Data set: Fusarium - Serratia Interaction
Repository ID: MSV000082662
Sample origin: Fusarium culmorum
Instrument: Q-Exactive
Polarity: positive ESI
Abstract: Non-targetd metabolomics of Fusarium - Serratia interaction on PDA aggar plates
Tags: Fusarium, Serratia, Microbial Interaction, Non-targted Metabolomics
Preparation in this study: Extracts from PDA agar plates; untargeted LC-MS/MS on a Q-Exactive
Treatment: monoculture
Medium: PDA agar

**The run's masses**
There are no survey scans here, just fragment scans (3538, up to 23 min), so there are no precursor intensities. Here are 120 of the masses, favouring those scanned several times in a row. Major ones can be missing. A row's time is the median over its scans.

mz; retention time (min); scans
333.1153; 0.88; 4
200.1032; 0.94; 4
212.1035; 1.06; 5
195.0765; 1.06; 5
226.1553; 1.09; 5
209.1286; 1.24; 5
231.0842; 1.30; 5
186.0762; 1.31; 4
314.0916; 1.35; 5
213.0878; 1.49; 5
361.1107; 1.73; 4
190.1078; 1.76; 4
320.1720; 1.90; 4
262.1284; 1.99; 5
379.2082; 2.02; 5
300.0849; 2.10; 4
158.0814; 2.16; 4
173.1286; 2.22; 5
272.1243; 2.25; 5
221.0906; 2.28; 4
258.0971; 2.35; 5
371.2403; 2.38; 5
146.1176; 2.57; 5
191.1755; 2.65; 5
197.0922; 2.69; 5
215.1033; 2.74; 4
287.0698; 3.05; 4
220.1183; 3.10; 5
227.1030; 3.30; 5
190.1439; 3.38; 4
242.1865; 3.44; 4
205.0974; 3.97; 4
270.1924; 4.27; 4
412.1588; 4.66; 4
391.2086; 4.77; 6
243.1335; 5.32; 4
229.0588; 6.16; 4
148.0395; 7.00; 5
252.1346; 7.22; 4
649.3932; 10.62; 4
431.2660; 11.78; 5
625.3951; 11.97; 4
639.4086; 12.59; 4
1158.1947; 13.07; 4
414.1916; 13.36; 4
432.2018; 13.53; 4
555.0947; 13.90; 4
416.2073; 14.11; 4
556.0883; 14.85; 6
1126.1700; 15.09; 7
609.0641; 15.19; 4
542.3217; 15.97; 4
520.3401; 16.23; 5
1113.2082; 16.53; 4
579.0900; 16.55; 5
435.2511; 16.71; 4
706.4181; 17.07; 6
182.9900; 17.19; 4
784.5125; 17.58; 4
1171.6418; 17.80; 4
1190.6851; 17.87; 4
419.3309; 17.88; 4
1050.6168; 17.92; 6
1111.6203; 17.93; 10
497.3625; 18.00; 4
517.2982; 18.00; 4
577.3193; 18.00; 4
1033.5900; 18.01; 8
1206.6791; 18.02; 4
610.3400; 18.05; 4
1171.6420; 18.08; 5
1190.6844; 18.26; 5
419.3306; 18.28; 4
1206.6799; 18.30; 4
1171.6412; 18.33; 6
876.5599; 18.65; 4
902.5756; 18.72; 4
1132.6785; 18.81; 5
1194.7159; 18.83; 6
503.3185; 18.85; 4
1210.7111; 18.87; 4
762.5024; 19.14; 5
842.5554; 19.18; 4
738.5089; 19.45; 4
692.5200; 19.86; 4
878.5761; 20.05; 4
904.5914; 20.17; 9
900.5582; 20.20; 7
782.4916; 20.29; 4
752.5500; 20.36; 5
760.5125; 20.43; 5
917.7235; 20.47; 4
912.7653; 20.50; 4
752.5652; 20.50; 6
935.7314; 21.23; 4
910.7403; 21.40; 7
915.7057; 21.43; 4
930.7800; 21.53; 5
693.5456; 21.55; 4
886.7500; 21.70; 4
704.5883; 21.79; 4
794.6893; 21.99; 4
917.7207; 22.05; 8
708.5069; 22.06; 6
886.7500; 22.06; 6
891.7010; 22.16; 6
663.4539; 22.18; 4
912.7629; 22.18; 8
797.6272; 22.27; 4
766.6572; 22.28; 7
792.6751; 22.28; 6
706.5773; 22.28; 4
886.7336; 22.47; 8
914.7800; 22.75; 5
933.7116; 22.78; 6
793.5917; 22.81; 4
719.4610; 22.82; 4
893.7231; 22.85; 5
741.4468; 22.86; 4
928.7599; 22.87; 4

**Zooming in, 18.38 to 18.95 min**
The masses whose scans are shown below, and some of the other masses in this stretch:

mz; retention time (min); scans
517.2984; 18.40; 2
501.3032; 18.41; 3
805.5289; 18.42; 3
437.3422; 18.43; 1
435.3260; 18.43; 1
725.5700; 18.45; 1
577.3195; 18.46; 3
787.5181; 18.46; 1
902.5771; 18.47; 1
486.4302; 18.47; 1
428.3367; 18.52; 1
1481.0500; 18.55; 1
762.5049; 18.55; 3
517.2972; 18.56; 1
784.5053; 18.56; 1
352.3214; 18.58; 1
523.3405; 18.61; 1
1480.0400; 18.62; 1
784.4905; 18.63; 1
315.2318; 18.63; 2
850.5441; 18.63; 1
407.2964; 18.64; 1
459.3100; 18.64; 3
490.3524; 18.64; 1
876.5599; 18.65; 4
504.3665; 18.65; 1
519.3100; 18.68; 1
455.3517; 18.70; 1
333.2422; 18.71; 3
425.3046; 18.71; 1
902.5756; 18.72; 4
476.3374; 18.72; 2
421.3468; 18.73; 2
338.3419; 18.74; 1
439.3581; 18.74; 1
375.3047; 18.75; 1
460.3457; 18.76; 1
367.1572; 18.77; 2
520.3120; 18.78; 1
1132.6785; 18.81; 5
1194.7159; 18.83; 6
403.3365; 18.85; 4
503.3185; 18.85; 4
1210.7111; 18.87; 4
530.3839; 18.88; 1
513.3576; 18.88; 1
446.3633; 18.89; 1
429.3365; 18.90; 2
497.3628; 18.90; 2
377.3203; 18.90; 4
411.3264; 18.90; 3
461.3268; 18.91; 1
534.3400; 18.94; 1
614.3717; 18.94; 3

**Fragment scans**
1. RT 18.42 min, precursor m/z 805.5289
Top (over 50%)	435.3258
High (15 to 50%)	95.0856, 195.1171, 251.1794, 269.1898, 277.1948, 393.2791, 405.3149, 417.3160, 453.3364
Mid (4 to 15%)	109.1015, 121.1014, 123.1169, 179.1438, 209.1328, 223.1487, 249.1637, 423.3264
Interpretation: Low-mass fragments fit 123.1169 C9H15+, 121.1014 C9H13+, 109.1015 C8H13+, 95.0856 C7H11+. Formula: undetermined. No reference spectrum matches.

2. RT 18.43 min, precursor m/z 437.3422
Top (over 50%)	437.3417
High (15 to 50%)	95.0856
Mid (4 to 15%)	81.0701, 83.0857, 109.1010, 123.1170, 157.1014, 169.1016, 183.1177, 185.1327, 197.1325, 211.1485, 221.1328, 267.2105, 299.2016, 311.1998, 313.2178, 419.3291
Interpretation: Ion formula C30H45O2+; adduct and structure open.

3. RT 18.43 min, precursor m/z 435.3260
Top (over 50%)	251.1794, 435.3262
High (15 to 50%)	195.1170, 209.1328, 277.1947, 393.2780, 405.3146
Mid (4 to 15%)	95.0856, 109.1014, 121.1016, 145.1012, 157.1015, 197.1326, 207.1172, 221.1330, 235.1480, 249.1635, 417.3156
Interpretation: Ion formula C30H43O2+; adduct and structure open.

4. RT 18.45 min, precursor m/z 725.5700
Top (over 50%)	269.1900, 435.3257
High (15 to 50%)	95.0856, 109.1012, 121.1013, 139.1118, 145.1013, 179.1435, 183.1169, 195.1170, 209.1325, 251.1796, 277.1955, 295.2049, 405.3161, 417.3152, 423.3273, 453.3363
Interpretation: Low-mass fragments fit 145.1013 C11H13+, 121.1013 C9H13+, 109.1012 C8H13+, 95.0856 C7H11+. Formula candidates: C46H77O6+, score 0.34. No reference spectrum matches.

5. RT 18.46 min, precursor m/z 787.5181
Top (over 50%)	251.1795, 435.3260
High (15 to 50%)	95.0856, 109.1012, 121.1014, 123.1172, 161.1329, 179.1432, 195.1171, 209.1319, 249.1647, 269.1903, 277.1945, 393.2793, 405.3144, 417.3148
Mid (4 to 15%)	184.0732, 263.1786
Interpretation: Low-mass fragments fit 161.1329 C12H17+, 123.1172 C9H15+, 121.1014 C9H13+, 109.1012 C8H13+, 95.0856 C7H11+. Formula: undetermined. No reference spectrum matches.

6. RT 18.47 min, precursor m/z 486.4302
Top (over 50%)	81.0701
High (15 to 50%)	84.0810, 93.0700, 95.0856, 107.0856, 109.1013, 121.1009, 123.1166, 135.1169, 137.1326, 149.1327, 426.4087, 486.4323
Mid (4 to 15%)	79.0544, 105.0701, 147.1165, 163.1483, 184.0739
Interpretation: Ion C32H56NO2+, likely [M+H]+ of C32H55NO2; structure open. Class: Prenol lipids.

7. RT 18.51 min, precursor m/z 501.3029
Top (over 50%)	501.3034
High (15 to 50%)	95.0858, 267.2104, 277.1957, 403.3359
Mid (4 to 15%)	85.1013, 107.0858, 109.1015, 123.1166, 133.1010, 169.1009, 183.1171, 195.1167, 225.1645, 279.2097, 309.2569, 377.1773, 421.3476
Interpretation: Losses from the precursor: SO3 to 421.3476. Low-mass fragments fit 169.1009 C13H13+, 123.1166 C9H15+, 109.1015 C8H13+, 107.0858 C8H11+, 95.0858 C7H11+. Formula candidates: C30H45O4S+, score 0.12. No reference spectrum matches.

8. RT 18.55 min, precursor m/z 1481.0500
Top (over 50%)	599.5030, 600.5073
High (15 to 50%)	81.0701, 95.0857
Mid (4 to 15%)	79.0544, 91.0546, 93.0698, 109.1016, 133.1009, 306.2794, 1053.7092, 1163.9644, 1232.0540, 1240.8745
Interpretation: Low-mass fragments fit 133.1009 C10H13+, 109.1016 C8H13+, 95.0857 C7H11+, 81.0701 C6H9+, 79.0544 C6H7+. Formula: undetermined. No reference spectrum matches.

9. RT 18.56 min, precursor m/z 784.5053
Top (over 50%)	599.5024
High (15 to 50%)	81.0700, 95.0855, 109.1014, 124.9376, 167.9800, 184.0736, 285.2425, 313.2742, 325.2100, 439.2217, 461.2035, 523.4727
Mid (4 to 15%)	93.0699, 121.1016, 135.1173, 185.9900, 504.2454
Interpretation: Low-mass fragments fit 121.1016 C9H13+, 109.1014 C8H13+, 95.0855 C7H11+, 93.0699 C7H9+, 81.0700 C6H9+. Formula: undetermined. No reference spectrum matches.

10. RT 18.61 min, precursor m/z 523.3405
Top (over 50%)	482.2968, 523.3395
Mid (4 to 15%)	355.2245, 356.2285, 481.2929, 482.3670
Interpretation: Ion formula C31H48NaO5+; adduct and structure open.

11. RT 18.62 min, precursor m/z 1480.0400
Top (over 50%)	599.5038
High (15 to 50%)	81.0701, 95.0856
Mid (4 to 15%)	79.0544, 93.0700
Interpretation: Ion formula C82H149N2O16P2+; adduct and structure open. Another ion of the same compound would help confirm this. Much of the strong signal is not assigned to this ion.

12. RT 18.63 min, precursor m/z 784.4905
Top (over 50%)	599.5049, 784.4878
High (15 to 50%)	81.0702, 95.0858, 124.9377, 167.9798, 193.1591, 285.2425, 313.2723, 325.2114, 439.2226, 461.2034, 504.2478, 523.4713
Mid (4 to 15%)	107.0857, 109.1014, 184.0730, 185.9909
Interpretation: Low-mass fragments fit 109.1014 C8H13+, 107.0857 C8H11+, 95.0858 C7H11+, 81.0702 C6H9+. Formula: undetermined. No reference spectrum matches.

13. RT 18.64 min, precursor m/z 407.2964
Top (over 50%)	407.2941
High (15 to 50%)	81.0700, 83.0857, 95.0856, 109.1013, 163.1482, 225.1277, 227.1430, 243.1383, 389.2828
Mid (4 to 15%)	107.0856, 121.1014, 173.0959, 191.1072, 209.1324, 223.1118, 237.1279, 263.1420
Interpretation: Low-mass fragments fit 163.1482 C12H19+, 109.1013 C8H13+, 95.0856 C7H11+, 83.0857 C6H11+, 81.0700 C6H9+. Formula candidates: C28H39O2+, score 0.87. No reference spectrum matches.

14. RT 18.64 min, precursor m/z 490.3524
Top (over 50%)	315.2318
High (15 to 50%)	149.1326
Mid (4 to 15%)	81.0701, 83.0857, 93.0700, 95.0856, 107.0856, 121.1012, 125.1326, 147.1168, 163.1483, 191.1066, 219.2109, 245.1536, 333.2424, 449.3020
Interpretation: Low-mass fragments fit 149.1326 C11H17+, 107.0856 C8H11+, 95.0856 C7H11+, 93.0700 C7H9+, 83.0857 C6H11+. Formula candidates: C29H48NO5+, score 0.78. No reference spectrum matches.

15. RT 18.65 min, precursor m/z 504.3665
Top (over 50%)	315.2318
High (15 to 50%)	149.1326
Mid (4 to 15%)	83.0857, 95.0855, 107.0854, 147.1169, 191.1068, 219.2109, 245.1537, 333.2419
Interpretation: Ion C30H50NO5+, likely [M+NH4]+ of C30H46O5; structure open.

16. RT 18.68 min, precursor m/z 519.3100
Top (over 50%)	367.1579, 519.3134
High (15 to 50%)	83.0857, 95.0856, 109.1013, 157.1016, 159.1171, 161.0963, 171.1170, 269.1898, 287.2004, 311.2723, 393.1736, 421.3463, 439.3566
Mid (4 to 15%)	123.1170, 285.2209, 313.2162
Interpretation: Low-mass fragments fit 171.1170 C13H15+, 159.1171 C12H15+, 109.1013 C8H13+, 95.0856 C7H11+, 83.0857 C6H11+. Formula: undetermined. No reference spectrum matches.

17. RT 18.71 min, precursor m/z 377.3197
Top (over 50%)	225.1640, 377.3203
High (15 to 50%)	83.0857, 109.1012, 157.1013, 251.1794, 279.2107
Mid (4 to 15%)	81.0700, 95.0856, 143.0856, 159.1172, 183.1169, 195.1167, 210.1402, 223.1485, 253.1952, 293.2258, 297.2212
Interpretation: Ion C28H41+, likely [M+H-2H2O]+ of C28H44O2; structure open. Class: Steroids and steroid derivatives.

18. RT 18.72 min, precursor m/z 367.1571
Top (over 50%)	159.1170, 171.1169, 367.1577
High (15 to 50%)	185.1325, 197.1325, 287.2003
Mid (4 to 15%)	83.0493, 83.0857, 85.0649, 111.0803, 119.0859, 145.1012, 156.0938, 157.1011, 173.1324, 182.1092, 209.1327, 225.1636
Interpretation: Losses from the precursor: SO3 to 287.2003. Low-mass fragments fit 171.1169 C13H15+, 159.1170 C12H15+, 157.1011 C12H13+, 145.1012 C11H13+, 83.0857 C6H11+. Formula candidates: C19H27O5S+, score 0.66. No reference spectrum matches.

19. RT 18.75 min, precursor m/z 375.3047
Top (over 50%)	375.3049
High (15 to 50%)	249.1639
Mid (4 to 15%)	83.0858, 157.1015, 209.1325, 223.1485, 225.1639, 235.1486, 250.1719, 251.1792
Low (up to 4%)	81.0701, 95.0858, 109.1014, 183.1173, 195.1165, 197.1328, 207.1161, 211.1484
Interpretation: Best ion formula, uncertain: C28H39+. This scan alone may not settle the call.

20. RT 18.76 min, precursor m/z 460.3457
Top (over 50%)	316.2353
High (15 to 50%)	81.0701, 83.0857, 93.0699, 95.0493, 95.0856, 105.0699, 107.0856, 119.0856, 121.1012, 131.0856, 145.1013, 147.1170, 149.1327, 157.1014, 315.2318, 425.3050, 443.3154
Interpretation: Low-mass fragments fit 107.0856 C8H11+, 95.0856 C7H11+, 93.0699 C7H9+, 83.0857 C6H11+, 81.0701 C6H9+. Formula: undetermined. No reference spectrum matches.

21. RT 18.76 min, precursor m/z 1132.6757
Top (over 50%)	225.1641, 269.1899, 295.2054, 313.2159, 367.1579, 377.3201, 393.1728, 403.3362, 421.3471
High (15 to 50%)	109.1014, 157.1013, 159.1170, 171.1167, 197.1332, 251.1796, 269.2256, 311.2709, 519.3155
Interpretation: Low-mass fragments fit 171.1167 C13H15+, 159.1170 C12H15+, 157.1013 C12H13+, 109.1014 C8H13+. Formula: undetermined. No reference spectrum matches.

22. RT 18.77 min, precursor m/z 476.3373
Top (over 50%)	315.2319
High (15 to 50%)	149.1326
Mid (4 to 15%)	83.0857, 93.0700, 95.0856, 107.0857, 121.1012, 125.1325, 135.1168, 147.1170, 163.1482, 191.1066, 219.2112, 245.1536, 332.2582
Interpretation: Tentatively Chaxine B, CC(C)C(C)C=CC(C)C1CCC2C(=CC(=O)OC3(C)CCC(O)CC3=O)C(=O)CCC21C or a related isomer (C28H42O5, [M+NH4]+). Class: Prenol lipids.
Possible structures for C28H42O5 [M+NH4]+ (probability):
  Chaxine B, CC(C)C(C)C=CC(C)C1CCC2C(=CC(=O)OC3(C)CCC(O)CC3=O)C(=O)CCC21C 41%
  CC(C)C(C)C=CC(C)C1CCC2C(=CC(=O)OC3CCC(C)(O)C(=O)C3)C(=O)CCC21C 6%
  not listed 53%

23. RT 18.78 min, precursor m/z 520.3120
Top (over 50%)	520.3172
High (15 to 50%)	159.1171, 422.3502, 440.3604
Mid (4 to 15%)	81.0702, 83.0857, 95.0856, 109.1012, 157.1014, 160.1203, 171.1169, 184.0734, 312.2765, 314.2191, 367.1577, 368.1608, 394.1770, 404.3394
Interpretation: Low-mass fragments fit 159.1171 C12H15+, 157.1014 C12H13+, 109.1012 C8H13+, 95.0856 C7H11+, 83.0857 C6H11+. Formula: undetermined. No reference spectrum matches.

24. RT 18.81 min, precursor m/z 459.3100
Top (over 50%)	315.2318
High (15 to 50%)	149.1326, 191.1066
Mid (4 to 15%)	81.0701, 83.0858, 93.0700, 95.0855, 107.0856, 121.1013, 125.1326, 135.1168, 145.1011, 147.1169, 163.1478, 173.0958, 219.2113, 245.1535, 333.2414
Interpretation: Comes out with scan 22, and the two masses fit one molecule, C28H42O5, as [M+NH4]+ there and [M+H]+ here. Tentatively Chaxine B, CC(C)C(C)C=CC(C)C1CCC2C(=CC(=O)OC3(C)CCC(O)CC3=O)C(=O)CCC21C or a related isomer (C28H42O5, [M+H]+). Class: Prenol lipids.
Possible structures for C28H42O5 [M+H]+ (probability):
  Chaxine B, CC(C)C(C)C=CC(C)C1CCC2C(=CC(=O)OC3(C)CCC(O)CC3=O)C(=O)CCC21C 41%
  CC(C)C(C)C=CC(C)C1CCC2C(=CC(=O)OC3CCC(C)(O)C(=O)C3)C(=O)CCC21C 16%
  not listed 43%

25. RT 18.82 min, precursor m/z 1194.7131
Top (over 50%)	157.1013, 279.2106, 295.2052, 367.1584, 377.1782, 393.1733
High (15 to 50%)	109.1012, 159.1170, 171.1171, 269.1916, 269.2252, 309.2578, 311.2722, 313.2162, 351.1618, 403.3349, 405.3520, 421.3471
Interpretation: Low-mass fragments fit 171.1171 C13H15+, 159.1170 C12H15+, 157.1013 C12H13+, 109.1012 C8H13+. Formula: undetermined. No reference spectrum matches.

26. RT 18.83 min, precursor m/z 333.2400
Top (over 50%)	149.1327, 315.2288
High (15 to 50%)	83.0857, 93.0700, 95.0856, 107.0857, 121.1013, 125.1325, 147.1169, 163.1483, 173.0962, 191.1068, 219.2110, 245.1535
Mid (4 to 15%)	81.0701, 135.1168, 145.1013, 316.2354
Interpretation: Losses from the precursor: H2O to 315.2288. Low-mass fragments fit 149.1327 C11H17+, 107.0857 C8H11+, 95.0856 C7H11+, 93.0700 C7H9+, 83.0857 C6H11+. Formula candidates: C19H34NaO3+, score 0.14; C16H33N2O5+, score 0.13. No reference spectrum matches.

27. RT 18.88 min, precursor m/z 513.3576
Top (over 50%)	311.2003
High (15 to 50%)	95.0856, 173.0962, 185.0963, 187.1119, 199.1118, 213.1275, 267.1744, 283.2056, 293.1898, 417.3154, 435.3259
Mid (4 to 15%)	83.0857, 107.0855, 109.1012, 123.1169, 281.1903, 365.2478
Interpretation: Ion C32H49O5+, likely [M+H]+ of C32H48O5; structure open.
Possible structures for C32H48O5 [M+H]+ (probability):
  C=C(CCC(C)C1CC=C2C3=C(C(=O)C(OC(C)=O)C21C)C1(C)CC(O)C(O)C(C)(C)C1CC3)C(C)C 14%
  C=C(CCC(C)C1CC(=O)C2=C3CCC4C(C)(CC(O)C(O)C4(C)C)C3=CC(OC(C)=O)C21C)C(C)C 3%
  not listed 83%

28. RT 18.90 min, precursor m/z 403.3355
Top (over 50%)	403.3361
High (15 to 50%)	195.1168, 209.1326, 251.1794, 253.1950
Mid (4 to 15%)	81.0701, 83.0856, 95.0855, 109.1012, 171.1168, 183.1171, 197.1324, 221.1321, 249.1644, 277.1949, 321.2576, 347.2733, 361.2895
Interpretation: Losses from the precursor: C3H6 to 361.2895, C4H8 to 347.2733. Best ion formula, uncertain: C30H43+.

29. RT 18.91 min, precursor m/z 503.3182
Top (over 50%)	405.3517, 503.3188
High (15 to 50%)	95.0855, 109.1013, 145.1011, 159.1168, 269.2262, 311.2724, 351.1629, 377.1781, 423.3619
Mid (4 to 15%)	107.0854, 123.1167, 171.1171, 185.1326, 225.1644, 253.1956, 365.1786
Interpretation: Losses from the precursor: SO3 to 423.3619. Low-mass fragments fit 171.1171 C13H15+, 159.1168 C12H15+, 145.1011 C11H13+, 109.1013 C8H13+, 95.0855 C7H11+. Formula candidates: C30H47O4S+, score 0.14. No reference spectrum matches.

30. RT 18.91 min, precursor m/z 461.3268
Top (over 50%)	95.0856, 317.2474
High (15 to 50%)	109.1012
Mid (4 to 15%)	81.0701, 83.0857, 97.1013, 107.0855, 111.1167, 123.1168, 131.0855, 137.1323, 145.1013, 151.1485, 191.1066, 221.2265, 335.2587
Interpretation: Ion C28H45O5+, likely [M+H]+ of C28H44O5; structure open.
Possible structures for C28H44O5 [M+H]+ (probability):
  Chaxine D, CC(C)C(C)CCC(C)C1CCC2C(=CC(=O)OC3(C)CCC(O)CC3=O)C(=O)CCC21C 37%
  not listed 63%

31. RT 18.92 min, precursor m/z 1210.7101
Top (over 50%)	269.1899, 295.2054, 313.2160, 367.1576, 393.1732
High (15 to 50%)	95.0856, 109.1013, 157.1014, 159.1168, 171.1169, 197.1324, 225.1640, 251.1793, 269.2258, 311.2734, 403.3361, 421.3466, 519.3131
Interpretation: Low-mass fragments fit 171.1169 C13H15+, 159.1168 C12H15+, 157.1014 C12H13+, 109.1013 C8H13+, 95.0856 C7H11+. Formula: undetermined. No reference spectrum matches.

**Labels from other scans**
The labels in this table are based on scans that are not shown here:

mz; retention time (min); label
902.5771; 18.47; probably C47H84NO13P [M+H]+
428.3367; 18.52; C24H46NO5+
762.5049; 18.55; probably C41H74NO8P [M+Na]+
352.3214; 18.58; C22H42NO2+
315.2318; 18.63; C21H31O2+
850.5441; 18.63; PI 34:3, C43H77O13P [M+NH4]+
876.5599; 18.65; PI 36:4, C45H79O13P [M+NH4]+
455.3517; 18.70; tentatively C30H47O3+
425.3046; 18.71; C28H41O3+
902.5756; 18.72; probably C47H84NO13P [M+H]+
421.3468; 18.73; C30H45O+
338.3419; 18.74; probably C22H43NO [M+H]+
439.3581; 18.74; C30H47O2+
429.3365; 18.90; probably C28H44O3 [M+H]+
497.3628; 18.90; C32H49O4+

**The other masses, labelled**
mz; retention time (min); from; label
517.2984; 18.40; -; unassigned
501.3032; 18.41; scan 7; unassigned
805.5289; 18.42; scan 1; unassigned
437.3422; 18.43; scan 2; C30H45O2+
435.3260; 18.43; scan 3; C30H43O2+
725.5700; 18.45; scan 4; unassigned
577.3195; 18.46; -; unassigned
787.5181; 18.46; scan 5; unassigned
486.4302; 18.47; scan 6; probably C32H55NO2 [M+H]+
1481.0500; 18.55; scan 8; unassigned
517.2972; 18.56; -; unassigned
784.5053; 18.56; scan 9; unassigned
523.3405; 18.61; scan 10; probably C31H48NaO5+
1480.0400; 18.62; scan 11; probably C82H149N2O16P2+ (the spectrum may be mixed)
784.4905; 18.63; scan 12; unassigned
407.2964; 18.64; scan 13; unassigned
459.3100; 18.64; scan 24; tentatively Chaxine B or an isomer, C28H42O5 [M+H]+
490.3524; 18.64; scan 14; unassigned
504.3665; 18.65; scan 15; probably C30H46O5 [M+NH4]+
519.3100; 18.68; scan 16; unassigned
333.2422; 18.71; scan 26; unassigned
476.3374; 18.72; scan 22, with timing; probably [M+NH4]+ of the molecule that gives 459.3100 (tentatively Chaxine B or an isomer)
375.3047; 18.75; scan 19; tentatively C28H39+
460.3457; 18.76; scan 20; unassigned
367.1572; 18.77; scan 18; unassigned
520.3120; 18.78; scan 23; unassigned
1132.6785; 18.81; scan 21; unassigned
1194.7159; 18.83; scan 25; unassigned
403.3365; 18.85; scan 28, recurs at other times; tentatively C30H43+ (perhaps background, or a peak's tail)
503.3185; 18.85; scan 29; unassigned
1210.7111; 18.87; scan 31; unassigned
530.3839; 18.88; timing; probably [M+NH4]+ of the molecule that gives 513.3576 (C32H48O5)
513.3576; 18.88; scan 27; probably C32H48O5 [M+H]+
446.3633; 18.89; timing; probably [M+NH4]+ of the molecule that gives 429.3365 (C28H44O3)
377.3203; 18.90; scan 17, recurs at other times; probably C28H44O2 [M+H-2H2O]+ (perhaps background, or a peak's tail)
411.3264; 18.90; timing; probably [M+H-H2O]+ of the molecule that gives 429.3365 (C28H44O3)
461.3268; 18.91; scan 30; probably C28H44O5 [M+H]+
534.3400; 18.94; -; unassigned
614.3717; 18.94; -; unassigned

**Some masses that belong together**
- At 18.64 min, 2 masses probably come from one molecule, tentatively Chaxine B or an isomer (C28H42O5): 459.3100 [M+H]+ and 476.3374 [M+NH4]+.
- At 18.88 min, 2 masses probably come from one molecule, C32H48O5: 513.3576 [M+H]+ and 530.3839 [M+NH4]+.
- At 18.90 min, 3 masses probably come from one molecule, C28H44O3: 429.3365 [M+H]+, 446.3633 [M+NH4]+ and 411.3264 [M+H-H2O]+.